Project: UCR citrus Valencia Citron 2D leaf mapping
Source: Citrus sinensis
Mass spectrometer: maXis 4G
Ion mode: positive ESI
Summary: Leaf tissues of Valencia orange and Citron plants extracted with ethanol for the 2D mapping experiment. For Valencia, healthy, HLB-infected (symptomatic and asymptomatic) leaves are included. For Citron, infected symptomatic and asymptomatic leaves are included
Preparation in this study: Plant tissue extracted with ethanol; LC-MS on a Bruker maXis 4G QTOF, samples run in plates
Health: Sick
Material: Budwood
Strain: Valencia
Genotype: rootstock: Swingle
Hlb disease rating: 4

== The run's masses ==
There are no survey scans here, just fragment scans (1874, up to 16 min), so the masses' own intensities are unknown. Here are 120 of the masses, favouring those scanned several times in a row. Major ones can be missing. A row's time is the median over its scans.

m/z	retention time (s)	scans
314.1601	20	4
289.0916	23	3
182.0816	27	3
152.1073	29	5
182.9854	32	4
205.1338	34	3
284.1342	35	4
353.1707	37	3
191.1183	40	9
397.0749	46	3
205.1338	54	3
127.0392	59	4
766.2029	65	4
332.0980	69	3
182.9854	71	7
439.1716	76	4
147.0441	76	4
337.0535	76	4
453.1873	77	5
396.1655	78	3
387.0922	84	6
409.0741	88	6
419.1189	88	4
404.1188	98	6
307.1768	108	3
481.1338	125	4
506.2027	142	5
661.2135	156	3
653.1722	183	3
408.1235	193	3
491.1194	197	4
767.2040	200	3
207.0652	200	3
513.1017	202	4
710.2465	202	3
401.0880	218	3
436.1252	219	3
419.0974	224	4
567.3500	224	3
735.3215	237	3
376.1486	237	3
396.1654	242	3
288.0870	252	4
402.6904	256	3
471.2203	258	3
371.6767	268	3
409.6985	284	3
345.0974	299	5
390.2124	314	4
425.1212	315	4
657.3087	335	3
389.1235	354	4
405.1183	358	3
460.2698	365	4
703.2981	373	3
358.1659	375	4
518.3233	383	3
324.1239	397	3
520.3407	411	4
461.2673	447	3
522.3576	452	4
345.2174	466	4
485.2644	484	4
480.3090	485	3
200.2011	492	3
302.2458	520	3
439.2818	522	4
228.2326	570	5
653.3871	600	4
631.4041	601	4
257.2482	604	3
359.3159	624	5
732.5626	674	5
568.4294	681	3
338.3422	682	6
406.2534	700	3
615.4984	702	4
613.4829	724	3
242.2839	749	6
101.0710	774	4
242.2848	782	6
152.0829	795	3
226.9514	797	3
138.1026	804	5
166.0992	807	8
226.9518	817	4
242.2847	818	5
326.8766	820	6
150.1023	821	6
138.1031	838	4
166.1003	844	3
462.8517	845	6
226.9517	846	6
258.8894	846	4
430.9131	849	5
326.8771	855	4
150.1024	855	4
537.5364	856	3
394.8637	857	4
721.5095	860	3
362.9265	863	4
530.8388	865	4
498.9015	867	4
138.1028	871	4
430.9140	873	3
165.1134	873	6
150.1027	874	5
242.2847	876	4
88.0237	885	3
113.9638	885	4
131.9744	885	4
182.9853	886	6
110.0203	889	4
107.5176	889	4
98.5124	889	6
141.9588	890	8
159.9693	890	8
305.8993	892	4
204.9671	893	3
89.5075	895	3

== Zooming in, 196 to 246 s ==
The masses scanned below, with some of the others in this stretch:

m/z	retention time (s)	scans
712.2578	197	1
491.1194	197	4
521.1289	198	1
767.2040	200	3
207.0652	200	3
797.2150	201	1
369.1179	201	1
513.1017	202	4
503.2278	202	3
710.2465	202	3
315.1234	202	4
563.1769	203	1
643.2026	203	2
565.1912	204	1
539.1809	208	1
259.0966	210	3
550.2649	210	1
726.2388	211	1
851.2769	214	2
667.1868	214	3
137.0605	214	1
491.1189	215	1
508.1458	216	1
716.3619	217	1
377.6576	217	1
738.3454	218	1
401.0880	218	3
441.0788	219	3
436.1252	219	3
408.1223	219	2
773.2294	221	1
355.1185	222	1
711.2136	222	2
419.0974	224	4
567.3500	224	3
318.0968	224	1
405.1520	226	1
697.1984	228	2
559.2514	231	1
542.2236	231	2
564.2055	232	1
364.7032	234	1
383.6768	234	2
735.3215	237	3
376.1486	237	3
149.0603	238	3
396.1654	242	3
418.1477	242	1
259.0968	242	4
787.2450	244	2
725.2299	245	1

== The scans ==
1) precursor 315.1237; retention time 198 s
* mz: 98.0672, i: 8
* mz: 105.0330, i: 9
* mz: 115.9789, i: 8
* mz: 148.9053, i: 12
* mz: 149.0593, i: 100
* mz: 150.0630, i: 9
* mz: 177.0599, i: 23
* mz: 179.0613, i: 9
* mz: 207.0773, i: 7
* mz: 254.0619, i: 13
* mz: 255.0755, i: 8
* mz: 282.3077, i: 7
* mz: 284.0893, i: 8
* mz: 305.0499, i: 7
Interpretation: Tentatively Diethylene glycol dibenzoate, O=C(OCCOCCOC(=O)c1ccccc1)c1ccccc1 or a related isomer (C18H18O5, [M+H]+).
Candidates for C18H18O5 [M+H]+, with the chance of each: Diethylene glycol dibenzoate, O=C(OCCOCCOC(=O)c1ccccc1)c1ccccc1 (43%); none of these (57%)
Assigned peaks: 105.0330: C7H5O+; 149.0593: C9H9O2+

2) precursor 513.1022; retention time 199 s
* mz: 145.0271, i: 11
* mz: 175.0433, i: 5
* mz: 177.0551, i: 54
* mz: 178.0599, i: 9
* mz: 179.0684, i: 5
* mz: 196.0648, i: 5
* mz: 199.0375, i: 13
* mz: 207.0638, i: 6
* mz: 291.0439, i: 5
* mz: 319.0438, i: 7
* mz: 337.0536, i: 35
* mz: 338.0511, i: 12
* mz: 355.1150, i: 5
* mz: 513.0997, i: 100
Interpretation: Ion formula probably C23H22NaO12+. A better scan would help confirm this.
Assigned peaks: 145.0271: C7H6NaO2+; 177.0551: C10H9O3+; 179.0684: C8H12NaO3+; 199.0375: C10H8NaO3+; 207.0638: C9H12NaO4+; 337.0536: C13H14NaO9+; 513.0997: C23H22NaO12+ precursor

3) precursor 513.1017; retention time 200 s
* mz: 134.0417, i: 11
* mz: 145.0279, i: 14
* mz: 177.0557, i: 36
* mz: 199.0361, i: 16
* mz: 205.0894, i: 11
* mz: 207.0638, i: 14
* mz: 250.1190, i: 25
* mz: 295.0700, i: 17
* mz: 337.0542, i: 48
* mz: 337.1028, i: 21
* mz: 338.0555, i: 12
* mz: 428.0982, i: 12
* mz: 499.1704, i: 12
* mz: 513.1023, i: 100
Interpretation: Ion formula probably C23H22NaO12+. A better scan would help confirm this.

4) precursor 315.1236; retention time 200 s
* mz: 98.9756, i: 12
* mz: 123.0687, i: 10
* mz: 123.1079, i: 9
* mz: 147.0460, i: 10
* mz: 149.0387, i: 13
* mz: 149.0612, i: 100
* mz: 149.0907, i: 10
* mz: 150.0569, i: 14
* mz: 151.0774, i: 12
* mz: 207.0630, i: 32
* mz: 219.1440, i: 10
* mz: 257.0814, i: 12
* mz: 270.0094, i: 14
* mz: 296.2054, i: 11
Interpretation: Ion formula probably C18H19O5+. A better scan would help confirm this.

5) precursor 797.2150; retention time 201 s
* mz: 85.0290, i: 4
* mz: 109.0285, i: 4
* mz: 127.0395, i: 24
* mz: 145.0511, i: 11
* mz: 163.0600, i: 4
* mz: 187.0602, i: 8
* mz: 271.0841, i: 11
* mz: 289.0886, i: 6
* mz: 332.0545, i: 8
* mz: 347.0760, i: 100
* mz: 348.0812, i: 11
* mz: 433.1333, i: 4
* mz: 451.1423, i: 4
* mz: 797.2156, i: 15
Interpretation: C35H41O21+; most likely C35H40O21 as [M+H]+. No structure assigned.
Assigned peaks: 109.0285: C6H5O2+; 127.0395: C6H7O3+; 187.0602: C8H11O5+; 347.0760: C17H15O8+; 433.1333: C18H25O12+; 797.2156: C35H41O21+ precursor

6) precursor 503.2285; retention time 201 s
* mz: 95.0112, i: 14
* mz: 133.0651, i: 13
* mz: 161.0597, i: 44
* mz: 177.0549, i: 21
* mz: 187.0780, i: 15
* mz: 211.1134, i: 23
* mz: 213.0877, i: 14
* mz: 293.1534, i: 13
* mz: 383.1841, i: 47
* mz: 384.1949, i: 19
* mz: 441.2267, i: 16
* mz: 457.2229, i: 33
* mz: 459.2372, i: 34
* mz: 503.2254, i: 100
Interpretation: Ion formula probably C27H35O9+. A better scan would help confirm this.

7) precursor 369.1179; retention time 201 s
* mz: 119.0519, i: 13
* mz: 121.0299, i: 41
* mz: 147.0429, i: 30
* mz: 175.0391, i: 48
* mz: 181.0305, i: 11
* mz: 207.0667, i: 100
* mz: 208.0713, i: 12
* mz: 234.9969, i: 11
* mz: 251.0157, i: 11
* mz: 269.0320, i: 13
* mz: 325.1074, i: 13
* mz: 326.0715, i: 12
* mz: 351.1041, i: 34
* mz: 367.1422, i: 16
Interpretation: C17H21O9+; most likely C17H20O9 as [M+H]+. No structure assigned.

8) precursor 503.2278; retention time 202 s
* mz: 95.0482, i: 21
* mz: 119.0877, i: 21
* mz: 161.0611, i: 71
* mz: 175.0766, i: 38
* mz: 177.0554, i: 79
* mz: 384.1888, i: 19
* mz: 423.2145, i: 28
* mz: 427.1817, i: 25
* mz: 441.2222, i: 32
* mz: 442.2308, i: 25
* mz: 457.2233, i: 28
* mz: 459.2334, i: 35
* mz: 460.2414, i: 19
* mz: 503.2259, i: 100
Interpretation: Ion formula probably C27H35O9+. A better scan would help confirm this.

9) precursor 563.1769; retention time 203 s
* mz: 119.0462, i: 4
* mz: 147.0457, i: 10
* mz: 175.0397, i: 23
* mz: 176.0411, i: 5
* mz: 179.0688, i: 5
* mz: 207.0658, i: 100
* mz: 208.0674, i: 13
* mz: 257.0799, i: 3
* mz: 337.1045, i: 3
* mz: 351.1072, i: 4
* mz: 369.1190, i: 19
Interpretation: C27H31O13+; most likely C27H30O13 as [M+H]+. No structure assigned.
Assigned peaks: 175.0397: C10H7O3+; 207.0658: C11H11O4+; 369.1190: C17H21O9+

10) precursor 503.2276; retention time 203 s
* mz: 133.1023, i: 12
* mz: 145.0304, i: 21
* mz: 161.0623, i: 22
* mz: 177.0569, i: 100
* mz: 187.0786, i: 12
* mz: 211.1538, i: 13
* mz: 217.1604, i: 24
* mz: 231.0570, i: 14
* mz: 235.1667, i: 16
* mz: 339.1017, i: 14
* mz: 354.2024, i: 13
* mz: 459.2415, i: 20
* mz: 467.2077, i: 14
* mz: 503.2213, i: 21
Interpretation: Ion formula probably C27H35O9+. A better scan would help confirm this. Some main peaks are unassigned, so the spectrum may be mixed.

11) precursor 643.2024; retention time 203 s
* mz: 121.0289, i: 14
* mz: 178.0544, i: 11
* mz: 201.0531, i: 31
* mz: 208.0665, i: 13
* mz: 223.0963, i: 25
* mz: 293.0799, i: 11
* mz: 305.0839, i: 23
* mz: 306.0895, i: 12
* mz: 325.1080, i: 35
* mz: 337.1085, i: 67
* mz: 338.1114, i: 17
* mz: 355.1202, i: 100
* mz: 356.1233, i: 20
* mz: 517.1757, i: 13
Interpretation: Tentatively COc1cc(C2Oc3c(OC)cc(C=CC(=O)OCC4OC(OC(C)(C)C(=O)O)C(O)C(O)C4O)cc3C2CO)ccc1O or a related isomer (C30H36O14, [M+Na]+). A better scan would help confirm this.
Assigned peaks: 121.0289: C7H5O2+; 201.0531: C10H10NaO3+; 223.0963: C12H15O4+; 305.0839: C10H18NaO9+; 306.0895: C19H14O4+•; 325.1080: C19H17O5+; 337.1085: C20H17O5+; 355.1202: C11H24NaO11+

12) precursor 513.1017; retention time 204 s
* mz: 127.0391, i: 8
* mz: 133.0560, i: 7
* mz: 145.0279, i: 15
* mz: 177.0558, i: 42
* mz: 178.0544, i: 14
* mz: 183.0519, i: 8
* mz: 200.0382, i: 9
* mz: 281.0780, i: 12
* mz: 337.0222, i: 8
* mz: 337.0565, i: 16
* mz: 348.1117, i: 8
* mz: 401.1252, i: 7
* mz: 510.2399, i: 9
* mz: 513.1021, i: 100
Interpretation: Ion formula probably C23H22NaO12+. A better scan would help confirm this.

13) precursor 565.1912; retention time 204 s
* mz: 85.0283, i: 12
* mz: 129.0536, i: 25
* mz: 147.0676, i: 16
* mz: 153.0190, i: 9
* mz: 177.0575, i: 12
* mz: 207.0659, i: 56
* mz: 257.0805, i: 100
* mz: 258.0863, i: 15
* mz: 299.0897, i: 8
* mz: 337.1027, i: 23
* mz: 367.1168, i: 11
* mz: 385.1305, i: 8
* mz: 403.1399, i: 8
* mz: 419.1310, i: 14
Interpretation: C27H33O13+; most likely C27H32O13 as [M+H]+. No structure assigned. Class: Flavonoids. A better scan would help confirm this.
Candidates for C27H32O13 [M+H]+, with the chance of each: Pinocembrin 7-rhamnosylglucoside, CC1OC(OC2C(Oc3cc(O)c4c(c3)OC(c3ccccc3)CC4=O)OC(CO)C(O)C2O)C(O)C(O)C1O (10%); CC1OC(OCC2OC(Oc3cc(O)c4c(c3)OC(c3ccccc3)CC4=O)C(O)C(O)C2O)C(O)C(O)C1O (7%); none of these (83%)
Assigned peaks: 85.0283: C4H5O2+; 153.0190: C7H5O4+; 207.0659: C11H11O4+; 257.0805: C15H13O4+; 367.1168: C21H19O6+; 385.1305: C21H21O7+; 403.1399: C21H23O8+

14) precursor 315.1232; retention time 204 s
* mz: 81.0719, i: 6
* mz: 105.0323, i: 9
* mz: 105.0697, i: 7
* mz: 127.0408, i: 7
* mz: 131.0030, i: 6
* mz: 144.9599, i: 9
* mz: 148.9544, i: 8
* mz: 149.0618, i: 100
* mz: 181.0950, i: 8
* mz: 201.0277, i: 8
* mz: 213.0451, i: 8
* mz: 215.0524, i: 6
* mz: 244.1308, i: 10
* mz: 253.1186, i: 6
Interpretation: Ion formula probably C18H19O5+. A better scan would help confirm this. Some main peaks are unassigned, so the spectrum may be mixed.

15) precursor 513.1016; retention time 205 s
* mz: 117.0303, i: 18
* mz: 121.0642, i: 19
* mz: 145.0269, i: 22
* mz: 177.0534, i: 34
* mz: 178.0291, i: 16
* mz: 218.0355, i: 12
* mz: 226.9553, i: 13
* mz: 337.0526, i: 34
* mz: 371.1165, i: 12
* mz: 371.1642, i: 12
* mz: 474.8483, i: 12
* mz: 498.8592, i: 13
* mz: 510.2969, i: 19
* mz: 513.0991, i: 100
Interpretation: The ion is C23H22NaO12+.

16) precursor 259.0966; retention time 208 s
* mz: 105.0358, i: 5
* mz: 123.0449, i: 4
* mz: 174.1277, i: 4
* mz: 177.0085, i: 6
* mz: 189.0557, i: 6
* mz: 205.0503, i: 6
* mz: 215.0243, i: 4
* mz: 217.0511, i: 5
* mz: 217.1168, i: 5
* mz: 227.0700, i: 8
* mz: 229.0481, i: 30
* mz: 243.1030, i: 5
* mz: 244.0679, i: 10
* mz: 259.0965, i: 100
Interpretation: C15H15O4+; most likely C15H14O4 as [M+H]+. No structure assigned.

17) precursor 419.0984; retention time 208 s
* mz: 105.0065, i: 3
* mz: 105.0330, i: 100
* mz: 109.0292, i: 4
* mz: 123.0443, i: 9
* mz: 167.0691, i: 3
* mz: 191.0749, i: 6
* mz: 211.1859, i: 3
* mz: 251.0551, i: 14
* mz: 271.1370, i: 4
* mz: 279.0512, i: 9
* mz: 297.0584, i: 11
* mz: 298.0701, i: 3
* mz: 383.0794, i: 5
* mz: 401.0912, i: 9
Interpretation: Ion formula probably C20H19O10+. A better scan would help confirm this.
Assigned peaks: 105.0330: C7H5O+; 123.0443: C7H7O2+; 251.0551: C12H11O6+; 279.0512: C13H11O7+

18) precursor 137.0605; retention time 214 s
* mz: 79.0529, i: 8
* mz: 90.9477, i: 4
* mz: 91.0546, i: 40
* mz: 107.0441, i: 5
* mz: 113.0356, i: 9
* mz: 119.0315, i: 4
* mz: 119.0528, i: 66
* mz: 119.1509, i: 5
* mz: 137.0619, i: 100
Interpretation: Neutral losses: CH2O2 to 91.0546. Fragments with one fitting formula: 91.0546 C7H7+.

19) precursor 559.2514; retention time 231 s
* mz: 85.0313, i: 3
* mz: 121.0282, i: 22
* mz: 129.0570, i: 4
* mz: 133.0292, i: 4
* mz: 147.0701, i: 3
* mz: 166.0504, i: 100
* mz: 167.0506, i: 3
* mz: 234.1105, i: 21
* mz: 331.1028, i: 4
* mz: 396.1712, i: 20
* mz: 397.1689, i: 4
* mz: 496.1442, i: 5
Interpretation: Ion formula probably C25H39N2O12+. This ion alone may not settle the call.
Assigned peaks: 121.0282: C7H5O2+; 166.0504: C8H8NO3+; 331.1028: C14H19O9+

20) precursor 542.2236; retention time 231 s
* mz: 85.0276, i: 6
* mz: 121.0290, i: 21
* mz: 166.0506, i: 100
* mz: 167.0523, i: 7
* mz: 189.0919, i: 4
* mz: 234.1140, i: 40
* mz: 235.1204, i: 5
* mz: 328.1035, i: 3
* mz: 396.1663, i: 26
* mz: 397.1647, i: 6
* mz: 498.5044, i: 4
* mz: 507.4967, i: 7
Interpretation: C25H36NO12+; most likely C25H35NO12 as [M+H]+. No structure assigned.
Assigned peaks: 85.0276: C4H5O2+; 121.0290: C7H5O2+; 166.0506: C8H8NO3+; 189.0919: C12H13O2+; 396.1663: C19H26NO8+; 397.1647: C23H25O6+

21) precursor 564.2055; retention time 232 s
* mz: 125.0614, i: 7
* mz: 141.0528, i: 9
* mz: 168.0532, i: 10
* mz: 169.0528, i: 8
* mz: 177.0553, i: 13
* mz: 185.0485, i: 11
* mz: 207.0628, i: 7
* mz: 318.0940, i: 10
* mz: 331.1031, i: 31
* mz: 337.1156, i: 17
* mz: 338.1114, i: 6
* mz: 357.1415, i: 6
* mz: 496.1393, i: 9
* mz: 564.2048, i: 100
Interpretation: Comes out with scan 20, and together they fit one molecule, C25H35NO12, as [M+H]+ there and [M+Na]+ here. That would make the ion C25H35NNaO12+.
Assigned peaks: 141.0528: C5H10NaO3+; 169.0528: C11H7NO+•; 177.0553: C10H9O3+; 207.0628: C9H12NaO4+; 318.0940: C14H17NNaO6+; 331.1031: C14H19O9+; 337.1156: C16H19NO7+•; 338.1114: C18H19NaO5+•; 564.2048: C25H35NNaO12+ precursor

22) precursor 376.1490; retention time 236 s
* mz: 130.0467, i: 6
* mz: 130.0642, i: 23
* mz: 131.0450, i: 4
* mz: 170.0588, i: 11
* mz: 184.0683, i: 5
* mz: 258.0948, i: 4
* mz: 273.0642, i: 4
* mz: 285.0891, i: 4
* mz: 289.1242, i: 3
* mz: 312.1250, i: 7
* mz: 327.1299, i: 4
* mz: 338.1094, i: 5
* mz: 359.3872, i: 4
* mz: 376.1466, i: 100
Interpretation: Ion formula probably C22H22N3OS+. A better scan would help confirm this.

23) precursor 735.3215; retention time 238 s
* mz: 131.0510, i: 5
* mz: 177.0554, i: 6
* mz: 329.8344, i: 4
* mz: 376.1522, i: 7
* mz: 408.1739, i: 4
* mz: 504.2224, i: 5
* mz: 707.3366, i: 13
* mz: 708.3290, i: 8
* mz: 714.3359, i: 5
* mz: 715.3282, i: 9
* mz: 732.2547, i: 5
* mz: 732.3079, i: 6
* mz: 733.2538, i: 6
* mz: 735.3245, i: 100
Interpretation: Ion formula probably C37H44N8NaO7+. A better scan would help confirm this.

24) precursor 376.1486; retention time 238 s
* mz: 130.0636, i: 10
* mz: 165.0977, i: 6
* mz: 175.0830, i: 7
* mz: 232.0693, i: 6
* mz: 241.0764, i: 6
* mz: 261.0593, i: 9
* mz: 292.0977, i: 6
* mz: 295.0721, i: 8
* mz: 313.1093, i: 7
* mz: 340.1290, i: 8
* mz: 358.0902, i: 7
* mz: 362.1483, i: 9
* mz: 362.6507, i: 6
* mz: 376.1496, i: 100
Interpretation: Ion formula probably C22H22N3OS+. A better scan would help confirm this.

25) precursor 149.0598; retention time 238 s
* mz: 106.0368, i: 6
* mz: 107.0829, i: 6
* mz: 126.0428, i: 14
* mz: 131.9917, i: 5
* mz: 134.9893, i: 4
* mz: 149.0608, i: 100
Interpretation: C9H9O2+; most likely C9H8O2 as [M+H]+. No structure assigned.

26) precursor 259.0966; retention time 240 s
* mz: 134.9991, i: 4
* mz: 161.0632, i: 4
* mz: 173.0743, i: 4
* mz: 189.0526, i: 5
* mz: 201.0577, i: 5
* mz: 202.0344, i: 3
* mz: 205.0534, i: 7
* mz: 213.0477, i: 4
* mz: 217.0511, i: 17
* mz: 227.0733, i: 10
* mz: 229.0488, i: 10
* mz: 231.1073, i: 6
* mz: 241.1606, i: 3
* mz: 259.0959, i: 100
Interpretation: The ion is C15H15O4+.

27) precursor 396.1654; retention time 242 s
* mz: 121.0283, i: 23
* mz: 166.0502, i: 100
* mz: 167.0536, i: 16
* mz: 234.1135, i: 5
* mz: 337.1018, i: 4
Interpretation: Ion formula probably C20H22N5O4+. A better scan would help confirm this.
Assigned peaks: 121.0283: C7H5O2+; 166.0502: C8H8NO3+; 234.1135: C13H16NO3+

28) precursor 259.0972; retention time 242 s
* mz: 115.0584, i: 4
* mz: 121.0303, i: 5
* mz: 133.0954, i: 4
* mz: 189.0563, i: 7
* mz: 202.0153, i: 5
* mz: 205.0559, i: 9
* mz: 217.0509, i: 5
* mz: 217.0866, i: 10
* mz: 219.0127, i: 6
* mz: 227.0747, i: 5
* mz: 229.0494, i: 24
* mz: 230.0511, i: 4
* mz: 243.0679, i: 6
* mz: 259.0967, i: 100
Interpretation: The ion is C15H15O4+.

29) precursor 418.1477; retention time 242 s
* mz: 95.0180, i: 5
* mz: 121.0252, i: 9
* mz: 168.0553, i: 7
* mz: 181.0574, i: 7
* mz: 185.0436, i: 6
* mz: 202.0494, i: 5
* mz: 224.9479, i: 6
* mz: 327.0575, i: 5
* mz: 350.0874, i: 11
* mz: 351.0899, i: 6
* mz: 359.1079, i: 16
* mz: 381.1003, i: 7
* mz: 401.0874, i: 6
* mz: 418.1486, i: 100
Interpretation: Fragments with one fitting formula: 168.0553 C10H6N3+.

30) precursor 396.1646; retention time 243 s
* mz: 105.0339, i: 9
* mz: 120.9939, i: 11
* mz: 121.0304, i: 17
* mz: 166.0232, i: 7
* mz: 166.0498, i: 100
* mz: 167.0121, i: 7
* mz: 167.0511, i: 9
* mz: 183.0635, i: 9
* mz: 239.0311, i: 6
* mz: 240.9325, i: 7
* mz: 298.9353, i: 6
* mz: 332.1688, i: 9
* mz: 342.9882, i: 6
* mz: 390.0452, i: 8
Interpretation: C20H22N5O4+; most likely C20H21N5O4 as [M+H]+. No structure assigned. A better scan would help confirm this.
Assigned peaks: 105.0339: C7H5O+; 166.0498: C8H8NO3+

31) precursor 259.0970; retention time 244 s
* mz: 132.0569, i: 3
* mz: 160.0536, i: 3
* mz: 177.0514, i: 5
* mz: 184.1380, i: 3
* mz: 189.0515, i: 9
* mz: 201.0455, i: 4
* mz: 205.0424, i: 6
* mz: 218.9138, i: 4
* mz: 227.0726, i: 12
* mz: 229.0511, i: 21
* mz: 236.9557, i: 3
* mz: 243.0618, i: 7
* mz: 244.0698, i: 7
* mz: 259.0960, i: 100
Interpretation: The ion is C15H15O4+.

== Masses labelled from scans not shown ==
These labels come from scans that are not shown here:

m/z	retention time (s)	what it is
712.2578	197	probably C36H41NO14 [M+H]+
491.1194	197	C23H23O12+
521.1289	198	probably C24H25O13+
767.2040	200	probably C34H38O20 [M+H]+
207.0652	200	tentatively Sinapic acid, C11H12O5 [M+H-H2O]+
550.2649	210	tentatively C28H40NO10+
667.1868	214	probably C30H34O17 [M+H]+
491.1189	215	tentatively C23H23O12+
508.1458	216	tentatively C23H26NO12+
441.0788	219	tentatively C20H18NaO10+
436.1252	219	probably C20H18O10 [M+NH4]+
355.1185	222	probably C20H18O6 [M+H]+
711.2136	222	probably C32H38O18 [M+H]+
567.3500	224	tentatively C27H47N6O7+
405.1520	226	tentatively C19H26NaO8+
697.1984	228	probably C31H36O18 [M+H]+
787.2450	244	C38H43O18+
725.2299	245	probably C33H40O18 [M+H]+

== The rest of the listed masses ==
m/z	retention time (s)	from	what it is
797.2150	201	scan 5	probably C35H40O21 [M+H]+
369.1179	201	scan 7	probably C17H20O9 [M+H]+
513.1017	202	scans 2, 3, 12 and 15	tentatively C23H22NaO12+
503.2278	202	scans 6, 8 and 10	tentatively C27H35O9+
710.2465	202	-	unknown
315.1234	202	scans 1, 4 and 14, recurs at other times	tentatively Diethylene glycol dibenzoate or an isomer, C18H18O5 [M+H]+, usually a lab contaminant (perhaps background, or a peak's tail)
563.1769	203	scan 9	probably C27H30O13 [M+H]+
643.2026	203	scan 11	tentatively COc1cc(C2Oc3c(OC)cc(C=CC(=O)OCC4OC(OC(C)(C)C(=O)O)C(O)C(O)C4O)cc3C2CO)ccc1O or an isomer, C30H36O14 [M+Na]+
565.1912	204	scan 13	probably C27H32O13 [M+H]+
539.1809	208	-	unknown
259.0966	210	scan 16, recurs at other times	probably C15H14O4 [M+H]+ (perhaps background, or a peak's tail)
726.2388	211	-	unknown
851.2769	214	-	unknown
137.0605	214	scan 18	unknown
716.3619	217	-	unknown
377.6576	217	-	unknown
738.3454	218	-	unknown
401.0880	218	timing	probably [M+H-H2O]+ of the molecule that gives 436.1252 (C20H18O10)
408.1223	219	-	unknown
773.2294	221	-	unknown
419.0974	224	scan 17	tentatively C20H19O10+
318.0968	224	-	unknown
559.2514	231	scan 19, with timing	probably [M+NH4]+ of the molecule that gives 542.2236 (C25H35NO12)
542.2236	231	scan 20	probably C25H35NO12 [M+H]+
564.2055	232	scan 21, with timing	probably [M+Na]+ of the molecule that gives 542.2236 (C25H35NO12)
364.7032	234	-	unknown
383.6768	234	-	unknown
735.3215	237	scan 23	tentatively C37H44N8NaO7+
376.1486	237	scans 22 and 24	tentatively C22H22N3OS+
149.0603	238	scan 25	probably C9H8O2 [M+H]+
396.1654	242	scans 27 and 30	probably C20H21N5O4 [M+H]+
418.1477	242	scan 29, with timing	probably [M+Na]+ of the molecule that gives 396.1654 (C20H21N5O4)
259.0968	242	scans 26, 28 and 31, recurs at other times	probably C15H15O4+ (perhaps background, or a peak's tail)

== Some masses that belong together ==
- At 219 s, 2 masses probably come from one molecule, C20H18O10: 436.1252 [M+NH4]+ and 401.0880 [M+H-H2O]+.
- At 231 s, 3 masses probably come from one molecule, C25H35NO12: 542.2236 [M+H]+, 564.2055 [M+Na]+ and 559.2514 [M+NH4]+.
- At 242 s, 2 masses probably come from one molecule, C20H21N5O4: 396.1654 [M+H]+ and 418.1477 [M+Na]+.